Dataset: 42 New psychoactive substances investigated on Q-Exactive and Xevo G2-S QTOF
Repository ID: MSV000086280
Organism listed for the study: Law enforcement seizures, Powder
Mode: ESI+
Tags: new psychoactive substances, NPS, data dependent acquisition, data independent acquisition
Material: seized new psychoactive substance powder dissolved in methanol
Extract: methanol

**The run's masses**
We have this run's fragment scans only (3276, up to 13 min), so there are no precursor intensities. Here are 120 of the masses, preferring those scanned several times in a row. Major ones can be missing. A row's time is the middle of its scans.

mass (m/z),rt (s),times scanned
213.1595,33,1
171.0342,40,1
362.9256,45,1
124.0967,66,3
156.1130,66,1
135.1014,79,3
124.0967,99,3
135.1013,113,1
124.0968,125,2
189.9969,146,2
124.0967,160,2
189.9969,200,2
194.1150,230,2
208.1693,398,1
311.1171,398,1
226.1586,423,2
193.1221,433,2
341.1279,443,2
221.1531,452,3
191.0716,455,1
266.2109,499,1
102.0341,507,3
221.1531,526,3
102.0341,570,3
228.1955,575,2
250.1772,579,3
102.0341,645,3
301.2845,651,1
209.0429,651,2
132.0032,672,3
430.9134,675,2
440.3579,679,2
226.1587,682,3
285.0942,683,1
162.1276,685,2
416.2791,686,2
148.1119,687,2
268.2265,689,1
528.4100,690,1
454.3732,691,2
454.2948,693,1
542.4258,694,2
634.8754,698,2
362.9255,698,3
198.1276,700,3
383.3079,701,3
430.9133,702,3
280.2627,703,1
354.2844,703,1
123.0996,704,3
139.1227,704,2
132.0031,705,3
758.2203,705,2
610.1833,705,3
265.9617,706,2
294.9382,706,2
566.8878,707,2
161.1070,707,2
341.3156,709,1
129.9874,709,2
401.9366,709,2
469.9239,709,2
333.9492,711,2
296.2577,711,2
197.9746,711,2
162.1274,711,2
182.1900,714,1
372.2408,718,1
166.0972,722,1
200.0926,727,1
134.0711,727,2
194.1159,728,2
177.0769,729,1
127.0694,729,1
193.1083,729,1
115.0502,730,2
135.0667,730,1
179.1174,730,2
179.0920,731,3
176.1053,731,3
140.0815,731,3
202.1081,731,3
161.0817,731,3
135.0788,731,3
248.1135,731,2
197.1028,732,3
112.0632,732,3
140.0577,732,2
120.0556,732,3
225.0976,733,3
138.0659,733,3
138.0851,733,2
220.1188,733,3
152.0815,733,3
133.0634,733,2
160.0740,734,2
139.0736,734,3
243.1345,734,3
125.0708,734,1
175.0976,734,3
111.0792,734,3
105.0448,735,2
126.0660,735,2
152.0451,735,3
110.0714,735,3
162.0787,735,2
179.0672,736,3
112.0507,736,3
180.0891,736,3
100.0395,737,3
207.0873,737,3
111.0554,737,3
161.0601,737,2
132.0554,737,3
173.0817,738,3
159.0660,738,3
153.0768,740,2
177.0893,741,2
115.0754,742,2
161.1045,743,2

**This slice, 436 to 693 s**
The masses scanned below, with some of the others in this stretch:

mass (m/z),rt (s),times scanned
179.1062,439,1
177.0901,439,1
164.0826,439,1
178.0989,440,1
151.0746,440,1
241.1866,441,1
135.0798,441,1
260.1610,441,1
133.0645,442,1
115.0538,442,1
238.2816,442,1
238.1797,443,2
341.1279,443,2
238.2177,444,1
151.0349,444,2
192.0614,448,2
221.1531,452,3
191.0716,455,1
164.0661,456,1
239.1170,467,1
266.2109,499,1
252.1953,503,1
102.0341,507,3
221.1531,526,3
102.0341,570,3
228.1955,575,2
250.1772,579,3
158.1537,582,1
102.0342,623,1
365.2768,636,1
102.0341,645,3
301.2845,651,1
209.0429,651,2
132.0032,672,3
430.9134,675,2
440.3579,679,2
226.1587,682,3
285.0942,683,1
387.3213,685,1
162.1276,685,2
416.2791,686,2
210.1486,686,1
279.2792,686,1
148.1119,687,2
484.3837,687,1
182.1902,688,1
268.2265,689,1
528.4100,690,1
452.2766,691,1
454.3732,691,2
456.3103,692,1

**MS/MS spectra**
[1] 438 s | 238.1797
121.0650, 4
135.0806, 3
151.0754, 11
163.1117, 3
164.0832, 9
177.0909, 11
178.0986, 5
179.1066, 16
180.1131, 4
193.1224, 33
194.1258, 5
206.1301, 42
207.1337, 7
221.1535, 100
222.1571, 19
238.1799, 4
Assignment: Assigned product ions: 221.1535 C14H21O2+, 193.1224 C12H17O2+, 179.1066 C11H15O2+, 151.0754 C9H11O2+, 121.0650 C8H9O+. Ion formula C14H24NO2+; adduct and structure open. Estimated probability 0.95. Likely class: Benzene and substituted derivatives.

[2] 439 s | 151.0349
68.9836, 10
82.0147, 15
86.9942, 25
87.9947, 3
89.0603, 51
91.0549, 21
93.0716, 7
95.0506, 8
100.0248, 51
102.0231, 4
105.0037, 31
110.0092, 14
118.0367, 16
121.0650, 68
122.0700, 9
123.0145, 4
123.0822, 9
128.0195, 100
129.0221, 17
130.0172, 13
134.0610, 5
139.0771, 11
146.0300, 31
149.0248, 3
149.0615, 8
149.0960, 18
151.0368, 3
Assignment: Probably not a sample metabolite as such: magnesium adduct ion, MgC5H7N2O2+. A better scan would help confirm this. Estimated probability 0.77.

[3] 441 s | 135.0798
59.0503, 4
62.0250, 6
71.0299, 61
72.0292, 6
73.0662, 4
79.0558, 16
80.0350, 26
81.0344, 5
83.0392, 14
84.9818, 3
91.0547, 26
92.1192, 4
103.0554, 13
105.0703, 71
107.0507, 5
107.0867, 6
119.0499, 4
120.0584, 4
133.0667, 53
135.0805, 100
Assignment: Fragment formulas: 107.0867 C8H11+, 107.0507 C7H7O+, 105.0703 C8H9+, 103.0554 C8H7+, 91.0547 C7H7+, 79.0558 C6H7+. Ion C9H11O+, likely [M+H]+ of C9H10O; structure open.

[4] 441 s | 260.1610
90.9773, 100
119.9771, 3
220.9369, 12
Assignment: Ion formula C14H23NNaO2+; adduct and structure open. Another ion of the same compound would help confirm this. Some main peaks are unassigned, so the spectrum may be mixed.

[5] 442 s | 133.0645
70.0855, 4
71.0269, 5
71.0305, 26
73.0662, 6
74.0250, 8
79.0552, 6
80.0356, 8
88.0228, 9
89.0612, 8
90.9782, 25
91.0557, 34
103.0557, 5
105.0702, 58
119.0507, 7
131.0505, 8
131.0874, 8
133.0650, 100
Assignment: Fragments: 105.0702 C8H9+, 91.0557 C7H7+. Ion C9H9O+, likely [M+H]+ of C9H8O; structure open. Estimated probability 0.83.
Candidates for C9H8O [M+H]+, with the chance of each: cinnamaldehyde, O=CC=Cc1ccccc1 25%; non-2-en-6,8-diynal, C#CC#CCCC=CC=O 6%; 2-(2-bicyclo[3.2.0]hepta-3,6-dienylidene)acetaldehyde, O=CC=C1C=CC2C=CC12 5%; 1-Indanone, O=C1CCc2ccccc21 3%; none of these 61%

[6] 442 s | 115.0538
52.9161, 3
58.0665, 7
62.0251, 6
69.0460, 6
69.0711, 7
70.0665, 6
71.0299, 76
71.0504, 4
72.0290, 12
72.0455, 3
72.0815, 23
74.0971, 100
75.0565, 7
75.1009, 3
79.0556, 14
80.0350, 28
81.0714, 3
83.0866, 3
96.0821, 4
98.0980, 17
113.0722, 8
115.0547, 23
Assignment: Ion formula C9H7+; adduct and structure open. Another ion of the same compound would help confirm this.

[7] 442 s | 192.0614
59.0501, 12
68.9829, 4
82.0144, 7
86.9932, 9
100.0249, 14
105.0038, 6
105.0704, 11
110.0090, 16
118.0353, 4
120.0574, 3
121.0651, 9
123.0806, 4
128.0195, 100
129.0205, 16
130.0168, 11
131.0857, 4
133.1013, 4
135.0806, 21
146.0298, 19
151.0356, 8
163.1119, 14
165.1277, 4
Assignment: By mass alone: 105.0704 C8H9+.

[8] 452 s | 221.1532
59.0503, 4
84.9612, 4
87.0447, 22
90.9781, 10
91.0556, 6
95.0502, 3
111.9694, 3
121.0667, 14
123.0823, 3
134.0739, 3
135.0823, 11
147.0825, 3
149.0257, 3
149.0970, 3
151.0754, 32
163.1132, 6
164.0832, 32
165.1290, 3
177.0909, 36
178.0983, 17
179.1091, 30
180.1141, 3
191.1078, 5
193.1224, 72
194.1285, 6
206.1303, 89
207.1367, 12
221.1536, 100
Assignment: Assigned product ions: 193.1224 C12H17O2+, 179.1091 C11H15O2+, 177.0909 C11H13O2+, 151.0754 C9H11O2+, 121.0667 C8H9O+, 87.0447 C4H7O2+. Ion formula probably C14H21O2+. Estimated probability 0.89.

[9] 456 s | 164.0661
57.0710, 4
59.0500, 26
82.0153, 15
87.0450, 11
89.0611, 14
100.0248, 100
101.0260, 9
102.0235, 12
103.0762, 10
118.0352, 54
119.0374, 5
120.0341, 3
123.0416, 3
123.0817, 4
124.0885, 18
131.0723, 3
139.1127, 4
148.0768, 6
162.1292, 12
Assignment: Probably not a sample metabolite as such: magnesium adduct ion, MgC6H10N3O+. A better scan would help confirm this. Estimated probability 0.85.

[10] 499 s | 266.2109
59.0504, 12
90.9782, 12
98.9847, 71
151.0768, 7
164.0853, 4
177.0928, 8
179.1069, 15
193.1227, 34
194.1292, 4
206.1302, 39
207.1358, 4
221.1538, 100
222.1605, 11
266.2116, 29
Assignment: Losses from the precursor: C2H7N to 221.1538. By mass alone: 59.0504 C3H7O+.

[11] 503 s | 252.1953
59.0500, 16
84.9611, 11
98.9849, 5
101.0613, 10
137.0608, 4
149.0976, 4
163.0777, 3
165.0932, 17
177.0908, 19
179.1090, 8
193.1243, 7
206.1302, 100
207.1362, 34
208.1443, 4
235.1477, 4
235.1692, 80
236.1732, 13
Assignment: Fragments: 235.1692 C15H23O2+, 193.1243 C12H17O2+, 179.1090 C11H15O2+, 165.0932 C10H13O2+, 101.0613 C5H9O2+, 59.0500 C3H7O+. Ion formula probably C15H26NO2+. Estimated probability 0.64.

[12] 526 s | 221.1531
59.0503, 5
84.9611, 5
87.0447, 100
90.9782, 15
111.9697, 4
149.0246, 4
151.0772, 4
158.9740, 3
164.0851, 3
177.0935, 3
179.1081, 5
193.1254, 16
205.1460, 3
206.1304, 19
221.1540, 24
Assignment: Fragments: 179.1081 C11H15O2+, 151.0772 C9H11O2+, 87.0447 C4H7O2+, 59.0503 C3H7O+. Ion formula C14H21O2+; adduct and structure open. Estimated probability 0.93.

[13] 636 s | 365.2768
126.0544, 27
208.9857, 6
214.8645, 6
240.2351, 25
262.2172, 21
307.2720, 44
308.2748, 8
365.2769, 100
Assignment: Lauramidopropyl betaine, CCCCCCCCCCCC(=O)NCCC[N+](C)(C)CC(=O)[O-] or a close isomer (C19H38N2O3, [M+Na]+). Estimated probability 0.93. Likely class: Carboxylic acids and derivatives.

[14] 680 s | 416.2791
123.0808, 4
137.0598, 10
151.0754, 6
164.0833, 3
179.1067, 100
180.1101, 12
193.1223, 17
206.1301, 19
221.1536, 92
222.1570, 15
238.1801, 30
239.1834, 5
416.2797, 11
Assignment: Ion formula C25H38NO4+; adduct and structure open. A better scan would help confirm this. Estimated probability 0.91.

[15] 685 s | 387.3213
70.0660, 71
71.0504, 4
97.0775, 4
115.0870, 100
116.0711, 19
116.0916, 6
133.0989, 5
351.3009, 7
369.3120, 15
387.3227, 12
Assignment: The precursor loses H2O (water) to 369.3120. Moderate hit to 3-hydroxyhexadecanoyl ornithine, CCCCCCCCCCCCCC(O)CC(=O)NC(CCCN)C(=O)O; C21H42N2O4 as [M+H]+. The formula is firmer than the structure. Branching and double-bond position are not determined by this spectrum.

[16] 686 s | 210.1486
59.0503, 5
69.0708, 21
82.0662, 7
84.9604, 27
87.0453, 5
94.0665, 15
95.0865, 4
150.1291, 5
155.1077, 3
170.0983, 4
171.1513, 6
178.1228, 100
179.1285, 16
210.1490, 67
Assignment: Fragments: 178.1228 C11H16NO+, 94.0665 C6H8N+, 69.0708 C5H9+. Ion C12H20NO2+, likely [M+H]+ of C12H19NO2; structure open. Estimated probability 0.96.

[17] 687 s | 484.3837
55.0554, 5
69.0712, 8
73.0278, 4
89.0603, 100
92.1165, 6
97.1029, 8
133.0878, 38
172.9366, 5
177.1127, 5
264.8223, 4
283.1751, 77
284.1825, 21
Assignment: Fragments: 283.1751 C12H27O7+, 177.1127 C8H17O4+, 133.0878 C6H13O3+, 97.1029 C7H13+, 89.0603 C4H9O2+, 69.0712 C5H9+. Ion C24H54NO8+, likely [M+NH4]+ of C24H50O8; structure open. Estimated probability 0.93.
Candidates for C24H50O8 [M+NH4]+, with the chance of each: OCCCCCCCCCCCCOCCOCCOCCOCCOCCOCCO 26%; CCCCCCCCCCC(O)COCCOCCOCCOCCOCCOCCO 6%; none of these 68%

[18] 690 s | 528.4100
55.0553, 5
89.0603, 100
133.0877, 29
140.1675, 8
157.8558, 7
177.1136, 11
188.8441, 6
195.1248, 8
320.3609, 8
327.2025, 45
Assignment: Fragments: 327.2025 C14H31O8+, 133.0877 C6H13O3+, 89.0603 C4H9O2+. Ion C26H58NO9+, likely [M+NH4]+ of C26H54O9; structure open. Estimated probability 0.93. Likely class: Organooxygen compounds.
Candidates for C26H54O9 [M+NH4]+, with the chance of each: CCCCCCCCCCOCCOCCOCCOCCOCCOCCOCCOCCO 8%; CCCCCCC(CCC)OCCOCCOCCOCCOCCOCCOCCOCCO 7%; CCCCCCCCC(C)OCCOCCOCCOCCOCCOCCOCCOCCO (in silico) 4%; none of these 81%

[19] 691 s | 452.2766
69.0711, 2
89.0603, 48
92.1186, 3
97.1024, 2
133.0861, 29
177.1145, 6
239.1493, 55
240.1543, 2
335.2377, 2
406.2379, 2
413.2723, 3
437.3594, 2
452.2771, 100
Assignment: Ion formula probably C21H43NO7P+. This spectrum alone may not be enough to confirm it. Estimated probability 0.69.

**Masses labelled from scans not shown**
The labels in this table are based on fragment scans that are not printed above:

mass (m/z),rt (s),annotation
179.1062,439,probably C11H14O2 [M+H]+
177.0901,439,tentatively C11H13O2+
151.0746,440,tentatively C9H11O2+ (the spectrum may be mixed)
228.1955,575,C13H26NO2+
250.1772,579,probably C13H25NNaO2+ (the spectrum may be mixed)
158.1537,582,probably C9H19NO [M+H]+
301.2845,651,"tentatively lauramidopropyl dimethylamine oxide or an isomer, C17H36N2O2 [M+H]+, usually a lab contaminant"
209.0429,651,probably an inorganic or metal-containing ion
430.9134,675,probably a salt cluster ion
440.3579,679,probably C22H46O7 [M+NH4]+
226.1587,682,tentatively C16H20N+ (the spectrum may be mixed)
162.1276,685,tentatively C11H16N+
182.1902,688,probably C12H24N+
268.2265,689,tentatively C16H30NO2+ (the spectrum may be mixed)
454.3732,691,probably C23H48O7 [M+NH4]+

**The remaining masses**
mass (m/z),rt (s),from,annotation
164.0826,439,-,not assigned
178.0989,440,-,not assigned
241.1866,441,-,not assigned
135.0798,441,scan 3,probably C9H10O [M+H]+
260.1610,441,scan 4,probably C14H23NNaO2+ (the spectrum may be mixed)
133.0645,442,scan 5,probably C9H8O [M+H]+
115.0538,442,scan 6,probably C9H7+
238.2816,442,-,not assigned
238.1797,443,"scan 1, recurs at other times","C14H24NO2+ (perhaps background, or a peak's tail)"
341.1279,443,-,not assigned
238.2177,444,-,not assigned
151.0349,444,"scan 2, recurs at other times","probably a magnesium adduct ion (perhaps background, or a peak's tail)"
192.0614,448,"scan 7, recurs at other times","not assigned (perhaps background, or a peak's tail)"
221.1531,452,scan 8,tentatively C14H21O2+
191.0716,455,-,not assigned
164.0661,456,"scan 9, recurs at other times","probably a magnesium adduct ion (perhaps background, or a peak's tail)"
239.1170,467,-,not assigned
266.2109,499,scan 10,not assigned
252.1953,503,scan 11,tentatively C15H26NO2+
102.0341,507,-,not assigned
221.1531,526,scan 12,C14H21O2+
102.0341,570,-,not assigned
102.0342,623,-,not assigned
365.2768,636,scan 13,"Lauramidopropyl betaine or an isomer, C19H38N2O3 [M+Na]+, usually a lab contaminant"
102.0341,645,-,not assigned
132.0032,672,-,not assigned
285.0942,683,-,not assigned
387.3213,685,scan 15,"tentatively 3-hydroxyhexadecanoyl ornithine or an isomer, C21H42N2O4 [M+H]+"
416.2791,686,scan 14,probably C25H38NO4+
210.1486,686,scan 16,probably C12H19NO2 [M+H]+
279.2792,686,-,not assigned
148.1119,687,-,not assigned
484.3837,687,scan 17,probably C24H50O8 [M+NH4]+
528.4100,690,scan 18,probably C26H54O9 [M+NH4]+
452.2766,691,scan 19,tentatively C21H43NO7P+
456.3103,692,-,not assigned